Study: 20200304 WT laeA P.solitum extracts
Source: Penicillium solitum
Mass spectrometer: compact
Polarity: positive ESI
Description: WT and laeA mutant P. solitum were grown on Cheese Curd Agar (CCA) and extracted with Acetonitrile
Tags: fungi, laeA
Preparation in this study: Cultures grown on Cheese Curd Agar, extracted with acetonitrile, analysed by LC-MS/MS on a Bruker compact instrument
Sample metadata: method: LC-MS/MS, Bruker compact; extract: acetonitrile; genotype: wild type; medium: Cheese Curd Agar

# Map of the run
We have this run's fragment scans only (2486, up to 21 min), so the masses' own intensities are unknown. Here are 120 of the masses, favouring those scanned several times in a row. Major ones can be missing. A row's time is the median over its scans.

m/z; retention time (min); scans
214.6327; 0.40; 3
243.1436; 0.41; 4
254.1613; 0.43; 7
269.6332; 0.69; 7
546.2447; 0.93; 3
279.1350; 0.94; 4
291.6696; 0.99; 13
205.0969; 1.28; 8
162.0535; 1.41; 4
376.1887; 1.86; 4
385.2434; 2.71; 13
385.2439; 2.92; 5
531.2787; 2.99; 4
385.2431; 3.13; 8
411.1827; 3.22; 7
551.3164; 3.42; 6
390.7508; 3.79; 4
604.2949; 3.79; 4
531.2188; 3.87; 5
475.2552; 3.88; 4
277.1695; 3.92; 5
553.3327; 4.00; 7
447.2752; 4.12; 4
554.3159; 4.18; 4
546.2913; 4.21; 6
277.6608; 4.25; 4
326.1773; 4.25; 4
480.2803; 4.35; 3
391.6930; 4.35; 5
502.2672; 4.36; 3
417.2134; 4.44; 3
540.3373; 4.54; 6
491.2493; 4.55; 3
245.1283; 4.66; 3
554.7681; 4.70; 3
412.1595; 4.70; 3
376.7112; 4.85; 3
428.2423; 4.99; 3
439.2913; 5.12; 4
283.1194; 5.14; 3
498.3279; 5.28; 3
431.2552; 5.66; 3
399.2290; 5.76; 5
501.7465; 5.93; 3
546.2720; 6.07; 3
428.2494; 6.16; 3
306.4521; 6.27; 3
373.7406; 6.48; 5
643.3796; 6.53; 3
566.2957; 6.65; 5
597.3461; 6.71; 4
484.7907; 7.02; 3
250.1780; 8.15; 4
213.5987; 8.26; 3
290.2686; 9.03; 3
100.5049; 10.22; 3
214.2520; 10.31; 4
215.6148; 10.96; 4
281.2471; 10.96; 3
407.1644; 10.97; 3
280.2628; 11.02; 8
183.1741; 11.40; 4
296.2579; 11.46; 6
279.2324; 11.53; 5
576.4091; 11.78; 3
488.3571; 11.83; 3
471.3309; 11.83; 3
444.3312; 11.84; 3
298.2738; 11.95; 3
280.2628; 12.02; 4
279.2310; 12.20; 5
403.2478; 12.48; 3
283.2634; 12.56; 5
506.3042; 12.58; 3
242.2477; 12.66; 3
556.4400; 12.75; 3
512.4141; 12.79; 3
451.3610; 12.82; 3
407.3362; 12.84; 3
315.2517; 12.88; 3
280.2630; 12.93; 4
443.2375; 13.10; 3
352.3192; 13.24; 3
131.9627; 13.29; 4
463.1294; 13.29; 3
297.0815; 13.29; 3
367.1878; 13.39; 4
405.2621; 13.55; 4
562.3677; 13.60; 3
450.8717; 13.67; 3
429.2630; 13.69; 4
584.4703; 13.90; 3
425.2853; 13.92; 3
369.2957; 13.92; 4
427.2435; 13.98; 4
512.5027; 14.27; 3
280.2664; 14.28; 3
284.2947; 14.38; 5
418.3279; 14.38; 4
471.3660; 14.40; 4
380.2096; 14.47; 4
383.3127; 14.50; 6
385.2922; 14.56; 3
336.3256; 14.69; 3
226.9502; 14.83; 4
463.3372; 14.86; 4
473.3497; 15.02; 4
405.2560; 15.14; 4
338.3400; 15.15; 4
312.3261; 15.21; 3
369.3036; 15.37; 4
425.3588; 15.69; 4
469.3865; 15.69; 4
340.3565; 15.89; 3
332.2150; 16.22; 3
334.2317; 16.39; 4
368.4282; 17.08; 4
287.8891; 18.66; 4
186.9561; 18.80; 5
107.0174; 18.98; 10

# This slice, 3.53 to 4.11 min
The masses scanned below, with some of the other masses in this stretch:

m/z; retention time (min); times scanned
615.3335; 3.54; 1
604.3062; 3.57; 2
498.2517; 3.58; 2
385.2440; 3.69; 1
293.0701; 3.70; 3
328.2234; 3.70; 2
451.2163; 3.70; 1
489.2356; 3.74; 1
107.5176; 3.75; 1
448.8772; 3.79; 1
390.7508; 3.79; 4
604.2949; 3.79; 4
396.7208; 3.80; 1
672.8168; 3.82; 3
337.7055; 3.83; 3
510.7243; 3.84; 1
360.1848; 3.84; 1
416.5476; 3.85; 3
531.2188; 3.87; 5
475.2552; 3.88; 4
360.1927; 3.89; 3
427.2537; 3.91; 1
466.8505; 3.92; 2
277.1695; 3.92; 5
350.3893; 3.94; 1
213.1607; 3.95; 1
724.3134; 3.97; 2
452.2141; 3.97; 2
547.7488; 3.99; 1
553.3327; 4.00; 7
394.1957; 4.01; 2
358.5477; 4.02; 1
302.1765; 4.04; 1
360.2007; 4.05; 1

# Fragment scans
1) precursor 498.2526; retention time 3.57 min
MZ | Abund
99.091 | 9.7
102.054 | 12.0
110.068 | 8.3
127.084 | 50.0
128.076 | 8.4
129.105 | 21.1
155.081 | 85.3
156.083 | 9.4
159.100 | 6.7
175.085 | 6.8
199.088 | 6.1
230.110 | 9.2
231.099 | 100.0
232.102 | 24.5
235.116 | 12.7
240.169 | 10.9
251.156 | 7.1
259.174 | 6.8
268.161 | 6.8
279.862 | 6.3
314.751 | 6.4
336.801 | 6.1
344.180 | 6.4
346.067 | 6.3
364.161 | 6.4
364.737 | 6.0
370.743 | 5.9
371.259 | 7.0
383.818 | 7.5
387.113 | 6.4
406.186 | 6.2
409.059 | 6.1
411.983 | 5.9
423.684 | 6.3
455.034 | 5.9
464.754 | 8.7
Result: Likely formula C22H35N5O8 ([M+H]+, ion C22H36N5O8+). Estimated probability 0.84. Class: Polypeptides. A better scan would help confirm this.
Assigned peaks:
99.091 C5H11N2+
102.054 C4H8NO2+
155.081 C7H11N2O2+
199.088 C12H11N2O+
231.099 C9H15N2O5+
251.156 C17H19N2+
259.174 C11H23N4O3+
268.161 C8H22N5O5+
364.161 C16H22N5O5+

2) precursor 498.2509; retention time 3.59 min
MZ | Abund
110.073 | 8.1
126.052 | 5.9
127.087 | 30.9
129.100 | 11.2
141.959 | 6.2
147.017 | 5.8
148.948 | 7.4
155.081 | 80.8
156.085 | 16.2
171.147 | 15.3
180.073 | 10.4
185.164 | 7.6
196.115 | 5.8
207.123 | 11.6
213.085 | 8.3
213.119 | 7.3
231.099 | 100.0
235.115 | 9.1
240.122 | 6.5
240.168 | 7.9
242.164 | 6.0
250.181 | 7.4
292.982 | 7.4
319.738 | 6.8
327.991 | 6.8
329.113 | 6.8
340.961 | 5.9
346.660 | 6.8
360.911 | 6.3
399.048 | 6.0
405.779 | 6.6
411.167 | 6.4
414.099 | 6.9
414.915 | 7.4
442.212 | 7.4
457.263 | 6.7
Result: Best ion formula, uncertain: C22H36N5O8+. A better scan would help confirm this. Estimated probability 0.63.
Assigned peaks:
127.087 C6H11N2O+
155.081 C7H11N2O2+
185.164 C10H21N2O+
213.119 C5H17N4O5+
235.115 C10H19O6+
240.168 C7H22N5O4+
250.181 C15H24NO2+
329.113 C12H17N4O7+

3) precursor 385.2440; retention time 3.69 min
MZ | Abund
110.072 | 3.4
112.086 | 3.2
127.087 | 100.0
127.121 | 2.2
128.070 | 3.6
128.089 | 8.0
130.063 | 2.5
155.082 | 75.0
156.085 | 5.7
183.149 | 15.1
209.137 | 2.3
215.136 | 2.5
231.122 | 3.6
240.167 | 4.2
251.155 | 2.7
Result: Likely formula C18H32N4O5 ([M+H]+, ion C18H33N4O5+). Estimated probability 0.74.
Assigned peaks:
127.087 C6H11N2O+
155.082 C7H11N2O2+
183.149 C10H19N2O+
Possible structures for C18H32N4O5 [M+H]+ (probability):
CCC(C)C(NC(=O)C1CCCN1C(=O)CN)C(=O)NC(C(=O)O)C(C)C (in silico): 6%
CC(C)CC(NC(=O)C1CCCN1C(=O)CN)C(=O)NC(C(=O)O)C(C)C (in silico): 5%
something else: 89%

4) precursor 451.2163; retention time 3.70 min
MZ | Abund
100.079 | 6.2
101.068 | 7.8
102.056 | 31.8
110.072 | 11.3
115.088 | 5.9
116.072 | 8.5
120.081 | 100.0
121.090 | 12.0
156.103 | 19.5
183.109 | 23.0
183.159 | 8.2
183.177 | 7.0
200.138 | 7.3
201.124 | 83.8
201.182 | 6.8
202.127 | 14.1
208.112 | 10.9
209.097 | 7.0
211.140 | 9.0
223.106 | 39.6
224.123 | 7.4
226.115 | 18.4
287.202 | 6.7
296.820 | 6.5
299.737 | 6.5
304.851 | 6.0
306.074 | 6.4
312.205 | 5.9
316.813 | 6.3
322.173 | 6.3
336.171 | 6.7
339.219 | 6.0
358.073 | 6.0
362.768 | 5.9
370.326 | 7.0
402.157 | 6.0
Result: Likely formula C21H30N4O7 ([M+H]+, ion C21H31N4O7+). Estimated probability 0.74.
Assigned peaks:
102.056 C4H8NO2+
110.072 C5H8N3+
115.088 C5H11N2O+
116.072 C5H10NO2+
120.081 C8H10N+
156.103 C8H14NO2+
183.109 C4H15N4O4+
183.159 C9H19N4+
200.138 C9H18N3O2+
201.124 C9H17N2O3+
208.112 C15H14N+
209.097 C15H13O+
211.140 C6H19N4O4+
224.123 C7H18N3O5+
287.202 C19H27O2+
306.074 C13H12N3O6+
312.205 C19H26N3O+
336.171 C20H22N3O2+
Possible structures for C21H30N4O7 [M+H]+ (probability):
CC(C)C(NC(=O)C(N)CCC(=O)O)C(=O)NC(Cc1ccccc1)C(=O)NCC(=O)O (in silico): 11%
something else: 89%

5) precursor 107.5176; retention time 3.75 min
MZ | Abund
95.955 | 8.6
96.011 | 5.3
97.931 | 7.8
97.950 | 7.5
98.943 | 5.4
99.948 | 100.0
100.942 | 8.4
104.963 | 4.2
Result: Likely inorganic or metal-containing ion. Estimated probability 0.80.

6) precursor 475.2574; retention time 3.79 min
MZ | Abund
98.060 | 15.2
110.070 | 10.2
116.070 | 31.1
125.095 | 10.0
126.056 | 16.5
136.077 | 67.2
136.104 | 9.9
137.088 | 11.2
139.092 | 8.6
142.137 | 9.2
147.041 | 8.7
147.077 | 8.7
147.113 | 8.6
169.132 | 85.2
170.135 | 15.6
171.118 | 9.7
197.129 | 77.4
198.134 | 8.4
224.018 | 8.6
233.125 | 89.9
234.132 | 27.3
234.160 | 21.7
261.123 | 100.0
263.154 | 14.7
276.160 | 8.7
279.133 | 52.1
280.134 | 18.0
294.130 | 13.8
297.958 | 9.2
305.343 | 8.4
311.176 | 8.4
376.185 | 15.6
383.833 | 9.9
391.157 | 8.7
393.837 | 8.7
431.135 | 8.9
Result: Likely formula C24H34N4O6 ([M+H]+, ion C24H35N4O6+). A better scan would help confirm this. Estimated probability 0.79.
Assigned peaks:
98.060 C5H8NO+
110.070 C5H8N3+
116.070 C5H10NO2+
126.056 C6H8NO2+
136.077 C8H10NO+
147.041 C4H7N2O4+
147.077 C5H11N2O3+
147.113 C6H15N2O2+
169.132 C9H17N2O+
171.118 C13H15+
197.129 C10H17N2O2+
224.018 C9H6NO6+
233.125 C8H17N4O4+
234.132 C10H20NO5+
234.160 C13H20N3O+
263.154 C18H19N2+
276.160 C16H22NO3+
294.130 C15H20NO5+
311.176 C19H23N2O2+
376.185 C19H26N3O5+ (C5H9NO lost)
391.157 C18H23N4O6+ (C6H12 lost)
Possible structures for C24H34N4O6 [M+H]+ (probability):
CC(C)C(N)C(=O)N1CCCC1C(=O)NC(Cc1ccc(O)cc1)C(=O)N1CCCC1C(=O)O (in silico): 16%
something else: 84%

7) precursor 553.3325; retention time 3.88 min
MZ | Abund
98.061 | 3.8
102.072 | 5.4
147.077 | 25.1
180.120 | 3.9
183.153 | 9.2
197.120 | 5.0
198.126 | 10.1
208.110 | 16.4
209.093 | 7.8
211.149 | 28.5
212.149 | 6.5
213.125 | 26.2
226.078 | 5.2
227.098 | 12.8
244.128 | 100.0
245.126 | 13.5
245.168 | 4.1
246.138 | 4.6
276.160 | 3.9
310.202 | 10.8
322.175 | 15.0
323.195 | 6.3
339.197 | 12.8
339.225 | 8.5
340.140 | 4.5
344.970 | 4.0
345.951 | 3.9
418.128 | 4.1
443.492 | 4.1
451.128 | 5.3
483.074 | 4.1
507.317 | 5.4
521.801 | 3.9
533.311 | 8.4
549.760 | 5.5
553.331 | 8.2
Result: Likely formula C26H44N6O7 ([M+H]+, ion C26H45N6O7+). A better scan would help confirm this. Estimated probability 0.93.
Assigned peaks:
147.077 C5H11N2O3+
198.126 C14H16N+
209.093 C10H13N2O3+
211.149 C16H19+
212.149 C9H18N5O+
227.098 C5H15N4O6+
244.128 C10H18N3O4+
246.138 C12H16N5O+
310.202 C17H28NO4+
339.197 C11H27N6O6+
340.140 C16H22NO7+
553.331 precursor
Possible structures for C26H44N6O7 [M+H]+ (probability):
CC(C)CC(N)C(=O)N1CCCC1C(=O)NC(C(=O)N1CCCC1C(=O)NC(CCC(N)=O)C(=O)O)C(C)C: 48%
CCC(C)C(N)C(=O)N1CCCC1C(=O)NC(C(=O)N1CCCC1C(=O)NC(CCC(N)=O)C(=O)O)C(C)C (in silico): 6%
something else: 46%

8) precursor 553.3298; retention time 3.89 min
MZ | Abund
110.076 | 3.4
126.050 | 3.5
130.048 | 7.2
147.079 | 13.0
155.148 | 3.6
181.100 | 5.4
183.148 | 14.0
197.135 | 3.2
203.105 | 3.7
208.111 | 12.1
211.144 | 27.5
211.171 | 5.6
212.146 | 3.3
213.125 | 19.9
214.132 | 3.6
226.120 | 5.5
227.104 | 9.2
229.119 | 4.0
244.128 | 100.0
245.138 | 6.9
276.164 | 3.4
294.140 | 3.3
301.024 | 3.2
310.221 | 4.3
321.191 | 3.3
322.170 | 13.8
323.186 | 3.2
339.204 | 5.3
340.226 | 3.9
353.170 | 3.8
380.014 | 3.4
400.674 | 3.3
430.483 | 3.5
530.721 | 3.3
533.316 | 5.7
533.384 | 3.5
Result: Likely formula C26H44N6O7 ([M+H]+, ion C26H45N6O7+). A better scan would help confirm this. Estimated probability 0.92.
Assigned peaks:
181.100 C14H13+
183.148 C10H19N2O+
208.111 C15H14N+
211.144 C11H19N2O2+
211.171 C13H23O2+
226.120 C10H16N3O3+
322.170 C11H24N5O6+
339.204 C16H27N4O4+
Possible structures for C26H44N6O7 [M+H]+ (probability):
CC(C)CC(N)C(=O)N1CCCC1C(=O)NC(C(=O)N1CCCC1C(=O)NC(CCC(N)=O)C(=O)O)C(C)C: 48%
CCC(C)C(N)C(=O)N1CCCC1C(=O)NC(C(=O)N1CCCC1C(=O)NC(CCC(N)=O)C(=O)O)C(C)C (in silico): 6%
something else: 46%

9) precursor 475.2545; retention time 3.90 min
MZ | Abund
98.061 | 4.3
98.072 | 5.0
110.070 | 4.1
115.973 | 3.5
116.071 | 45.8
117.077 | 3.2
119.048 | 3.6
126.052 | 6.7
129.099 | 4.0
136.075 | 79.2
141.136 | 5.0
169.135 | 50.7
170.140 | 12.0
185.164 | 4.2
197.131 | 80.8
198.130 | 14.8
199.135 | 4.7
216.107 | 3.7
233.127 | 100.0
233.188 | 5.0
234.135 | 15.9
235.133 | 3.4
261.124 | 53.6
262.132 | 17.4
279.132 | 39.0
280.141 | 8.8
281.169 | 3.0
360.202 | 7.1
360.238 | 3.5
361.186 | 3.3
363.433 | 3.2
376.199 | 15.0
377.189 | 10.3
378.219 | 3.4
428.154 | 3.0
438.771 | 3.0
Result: Likely formula C24H34N4O6 ([M+H]+, ion C24H35N4O6+). A better scan would help confirm this. Estimated probability 0.93.
Assigned peaks:
98.061 C5H8NO+
98.072 C4H8N3+
110.070 C5H8N3+
116.071 C5H10NO2+
136.075 C8H10NO+
169.135 C9H17N2O+
185.164 C10H21N2O+
198.130 C14H16N+
234.135 C10H20NO5+
261.124 C14H17N2O3+
377.189 C23H25N2O3+
Possible structures for C24H34N4O6 [M+H]+ (probability):
CC(C)C(N)C(=O)N1CCCC1C(=O)NC(Cc1ccc(O)cc1)C(=O)N1CCCC1C(=O)O (in silico): 20%
something else: 80%

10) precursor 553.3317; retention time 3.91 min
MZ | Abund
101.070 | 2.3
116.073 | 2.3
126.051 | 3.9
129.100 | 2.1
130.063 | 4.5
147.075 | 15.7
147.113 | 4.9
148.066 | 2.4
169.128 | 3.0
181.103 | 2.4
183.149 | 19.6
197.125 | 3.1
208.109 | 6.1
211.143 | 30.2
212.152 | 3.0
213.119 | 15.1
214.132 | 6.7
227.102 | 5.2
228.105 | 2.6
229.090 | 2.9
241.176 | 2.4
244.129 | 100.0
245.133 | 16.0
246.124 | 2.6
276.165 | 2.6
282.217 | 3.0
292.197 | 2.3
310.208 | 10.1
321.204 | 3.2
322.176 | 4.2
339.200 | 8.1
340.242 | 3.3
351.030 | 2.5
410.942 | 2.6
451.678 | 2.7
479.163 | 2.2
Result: [M+H]+ of C26H44N6O7; a weak lead is CC(C)CC(N)C(=O)N1CCCC1C(=O)NC(C(=O)N1CCCC1C(=O)NC(CCC(N)=O)C(=O)O)C(C)C or something close to it. Estimated probability 0.50.
Assigned peaks:
147.113 C6H15N2O2+
183.149 C10H19N2O+
208.109 C10H14N3O2+
211.143 C11H19N2O2+
213.119 C5H17N4O5+
244.129 C10H18N3O4+
310.208 C11H28N5O5+

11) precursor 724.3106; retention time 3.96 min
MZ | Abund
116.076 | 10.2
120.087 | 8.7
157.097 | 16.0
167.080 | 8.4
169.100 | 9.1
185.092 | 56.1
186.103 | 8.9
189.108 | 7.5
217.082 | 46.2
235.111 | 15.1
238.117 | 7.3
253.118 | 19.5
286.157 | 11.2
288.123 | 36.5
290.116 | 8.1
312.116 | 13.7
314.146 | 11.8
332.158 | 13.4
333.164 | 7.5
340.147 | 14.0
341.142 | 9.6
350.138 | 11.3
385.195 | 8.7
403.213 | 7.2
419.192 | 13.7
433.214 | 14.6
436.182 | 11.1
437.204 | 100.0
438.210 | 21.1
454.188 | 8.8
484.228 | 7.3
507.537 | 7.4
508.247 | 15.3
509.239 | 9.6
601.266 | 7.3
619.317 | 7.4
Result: Likely formula C31H45N7O13 ([M+H]+, ion C31H46N7O13+). A better scan would help confirm this. Estimated probability 0.84.
Assigned peaks:
157.097 C7H13N2O2+
169.100 C13H13+
185.092 C8H13N2O3+
186.103 C11H12N3+
235.111 C17H15O+
Possible structures for C31H45N7O13 [M+H]+ (probability):
CC(NC(=O)C(CCC(=O)O)NC(=O)C(N)CO)C(=O)N1CCCC1C(=O)NC(CO)C(=O)NC(Cc1ccccc1)C(=O)NC(CO)C(=O)O (in silico): 13%
CC(NC(=O)C(CO)NC(=O)C(N)CCC(=O)O)C(=O)N1CCCC1C(=O)NC(CO)C(=O)NC(Cc1ccccc1)C(=O)NC(CO)C(=O)O (in silico): 3%
something else: 84%

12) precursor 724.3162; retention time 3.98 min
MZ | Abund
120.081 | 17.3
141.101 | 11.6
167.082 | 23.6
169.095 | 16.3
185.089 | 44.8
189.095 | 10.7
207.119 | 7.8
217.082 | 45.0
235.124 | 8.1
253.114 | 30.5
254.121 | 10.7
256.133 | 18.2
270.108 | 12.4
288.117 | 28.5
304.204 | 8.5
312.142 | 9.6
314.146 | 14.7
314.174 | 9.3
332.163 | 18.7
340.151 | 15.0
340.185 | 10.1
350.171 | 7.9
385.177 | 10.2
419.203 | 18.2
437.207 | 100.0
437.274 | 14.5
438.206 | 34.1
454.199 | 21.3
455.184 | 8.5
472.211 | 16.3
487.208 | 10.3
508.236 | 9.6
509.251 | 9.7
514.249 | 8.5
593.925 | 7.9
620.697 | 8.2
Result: Likely formula C31H45N7O13 ([M+H]+, ion C31H46N7O13+). Estimated probability 0.83.
Assigned peaks:
120.081 C8H10N+
141.101 C7H13N2O+
167.082 C8H11N2O2+
235.124 C16H15N2+
253.114 C7H17N4O6+
Possible structures for C31H45N7O13 [M+H]+ (probability):
CC(NC(=O)C(CCC(=O)O)NC(=O)C(N)CO)C(=O)N1CCCC1C(=O)NC(CO)C(=O)NC(Cc1ccccc1)C(=O)NC(CO)C(=O)O (in silico): 16%
CC(NC(=O)C(CO)NC(=O)C(N)CCC(=O)O)C(=O)N1CCCC1C(=O)NC(CO)C(=O)NC(Cc1ccccc1)C(=O)NC(CO)C(=O)O (in silico): 4%
something else: 80%

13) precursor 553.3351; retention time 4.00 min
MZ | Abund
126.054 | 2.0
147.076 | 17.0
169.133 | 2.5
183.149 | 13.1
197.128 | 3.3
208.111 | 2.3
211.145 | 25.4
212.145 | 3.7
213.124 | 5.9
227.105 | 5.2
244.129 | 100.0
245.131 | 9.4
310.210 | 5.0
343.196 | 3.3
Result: [M+H]+ of C26H44N6O7; a weak lead is CC(C)CC(N)C(=O)N1CCCC1C(=O)NC(C(=O)N1CCCC1C(=O)NC(CCC(N)=O)C(=O)O)C(C)C or something close to it. Estimated probability 0.54.
Assigned peaks:
147.076 C5H11N2O3+
183.149 C10H19N2O+
211.145 C11H19N2O2+
213.124 C10H17N2O3+
244.129 C10H18N3O4+

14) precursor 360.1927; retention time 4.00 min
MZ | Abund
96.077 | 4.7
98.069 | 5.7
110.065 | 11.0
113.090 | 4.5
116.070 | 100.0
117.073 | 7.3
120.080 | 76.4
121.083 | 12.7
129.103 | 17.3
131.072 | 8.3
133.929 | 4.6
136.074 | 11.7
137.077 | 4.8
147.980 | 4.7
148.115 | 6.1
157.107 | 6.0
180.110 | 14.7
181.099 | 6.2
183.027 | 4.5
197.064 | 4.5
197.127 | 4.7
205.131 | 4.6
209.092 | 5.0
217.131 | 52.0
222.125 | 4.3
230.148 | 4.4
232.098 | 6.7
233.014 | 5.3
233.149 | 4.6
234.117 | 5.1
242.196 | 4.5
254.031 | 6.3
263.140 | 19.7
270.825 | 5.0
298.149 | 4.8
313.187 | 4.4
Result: Best ion formula, uncertain: C19H26N3O4+. Estimated probability 0.57.
Assigned peaks:
116.070 C5H10NO2+
120.080 C8H10N+
129.103 C6H13N2O+
131.072 C6H11O3+
136.074 C8H10NO+
181.099 C9H13N2O2+
197.127 C10H17N2O2+
209.092 C10H13N2O3+
222.125 C11H16N3O2+
230.148 C10H20N3O3+
232.098 C13H14NO3+
233.149 C10H21N2O4+
263.140 C14H19N2O3+ (C5H7NO lost)

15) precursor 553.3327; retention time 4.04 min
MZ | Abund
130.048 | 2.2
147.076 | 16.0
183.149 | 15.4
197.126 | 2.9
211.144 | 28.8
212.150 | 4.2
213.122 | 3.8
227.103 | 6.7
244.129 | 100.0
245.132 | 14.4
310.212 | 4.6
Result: [M+H]+ of C26H44N6O7; a weak lead is CC(C)CC(N)C(=O)N1CCCC1C(=O)NC(C(=O)N1CCCC1C(=O)NC(CCC(N)=O)C(=O)O)C(C)C or something close to it. Estimated probability 0.54.
Assigned peaks:
147.076 C5H11N2O3+
183.149 C10H19N2O+
211.144 C11H19N2O2+
244.129 C10H18N3O4+

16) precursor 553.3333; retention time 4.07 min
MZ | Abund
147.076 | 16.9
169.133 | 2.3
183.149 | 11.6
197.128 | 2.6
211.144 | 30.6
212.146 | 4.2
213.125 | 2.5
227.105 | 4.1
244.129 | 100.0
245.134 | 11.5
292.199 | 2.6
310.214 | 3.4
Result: [M+H]+ of C26H44N6O7; a weak lead is CC(C)CC(N)C(=O)N1CCCC1C(=O)NC(C(=O)N1CCCC1C(=O)NC(CCC(N)=O)C(=O)O)C(C)C or something close to it. Estimated probability 0.54.
Assigned peaks:
147.076 C5H11N2O3+
183.149 C10H19N2O+
211.144 C11H19N2O2+
244.129 C10H18N3O4+

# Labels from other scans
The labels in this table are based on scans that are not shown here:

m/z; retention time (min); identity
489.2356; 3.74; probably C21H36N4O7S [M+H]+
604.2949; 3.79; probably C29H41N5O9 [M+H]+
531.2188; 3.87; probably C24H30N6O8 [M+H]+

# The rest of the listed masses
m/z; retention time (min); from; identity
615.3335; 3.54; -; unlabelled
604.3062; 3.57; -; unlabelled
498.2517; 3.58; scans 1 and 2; probably C22H35N5O8 [M+H]+
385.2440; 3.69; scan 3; probably C18H32N4O5 [M+H]+
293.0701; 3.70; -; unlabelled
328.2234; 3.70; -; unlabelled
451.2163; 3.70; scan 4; probably C21H30N4O7 [M+H]+
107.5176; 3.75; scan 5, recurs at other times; probably an inorganic or metal-containing ion (perhaps background, or a peak's tail)
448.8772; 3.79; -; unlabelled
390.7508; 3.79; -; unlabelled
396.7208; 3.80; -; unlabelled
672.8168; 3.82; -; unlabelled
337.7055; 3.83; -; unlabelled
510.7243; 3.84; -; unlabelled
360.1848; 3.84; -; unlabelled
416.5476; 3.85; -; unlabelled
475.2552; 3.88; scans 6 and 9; probably C24H34N4O6 [M+H]+
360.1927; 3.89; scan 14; tentatively C19H26N3O4+
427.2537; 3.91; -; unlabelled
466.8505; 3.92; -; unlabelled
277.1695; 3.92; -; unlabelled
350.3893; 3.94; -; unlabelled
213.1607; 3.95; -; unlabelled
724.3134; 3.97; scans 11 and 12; probably C31H45N7O13 [M+H]+
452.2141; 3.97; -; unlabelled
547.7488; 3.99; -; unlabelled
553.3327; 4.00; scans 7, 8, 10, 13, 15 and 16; tentatively CC(C)CC(N)C(=O)N1CCCC1C(=O)NC(C(=O)N1CCCC1C(=O)NC(CCC(N)=O)C(=O)O)C(C)C or an isomer, C26H44N6O7 [M+H]+
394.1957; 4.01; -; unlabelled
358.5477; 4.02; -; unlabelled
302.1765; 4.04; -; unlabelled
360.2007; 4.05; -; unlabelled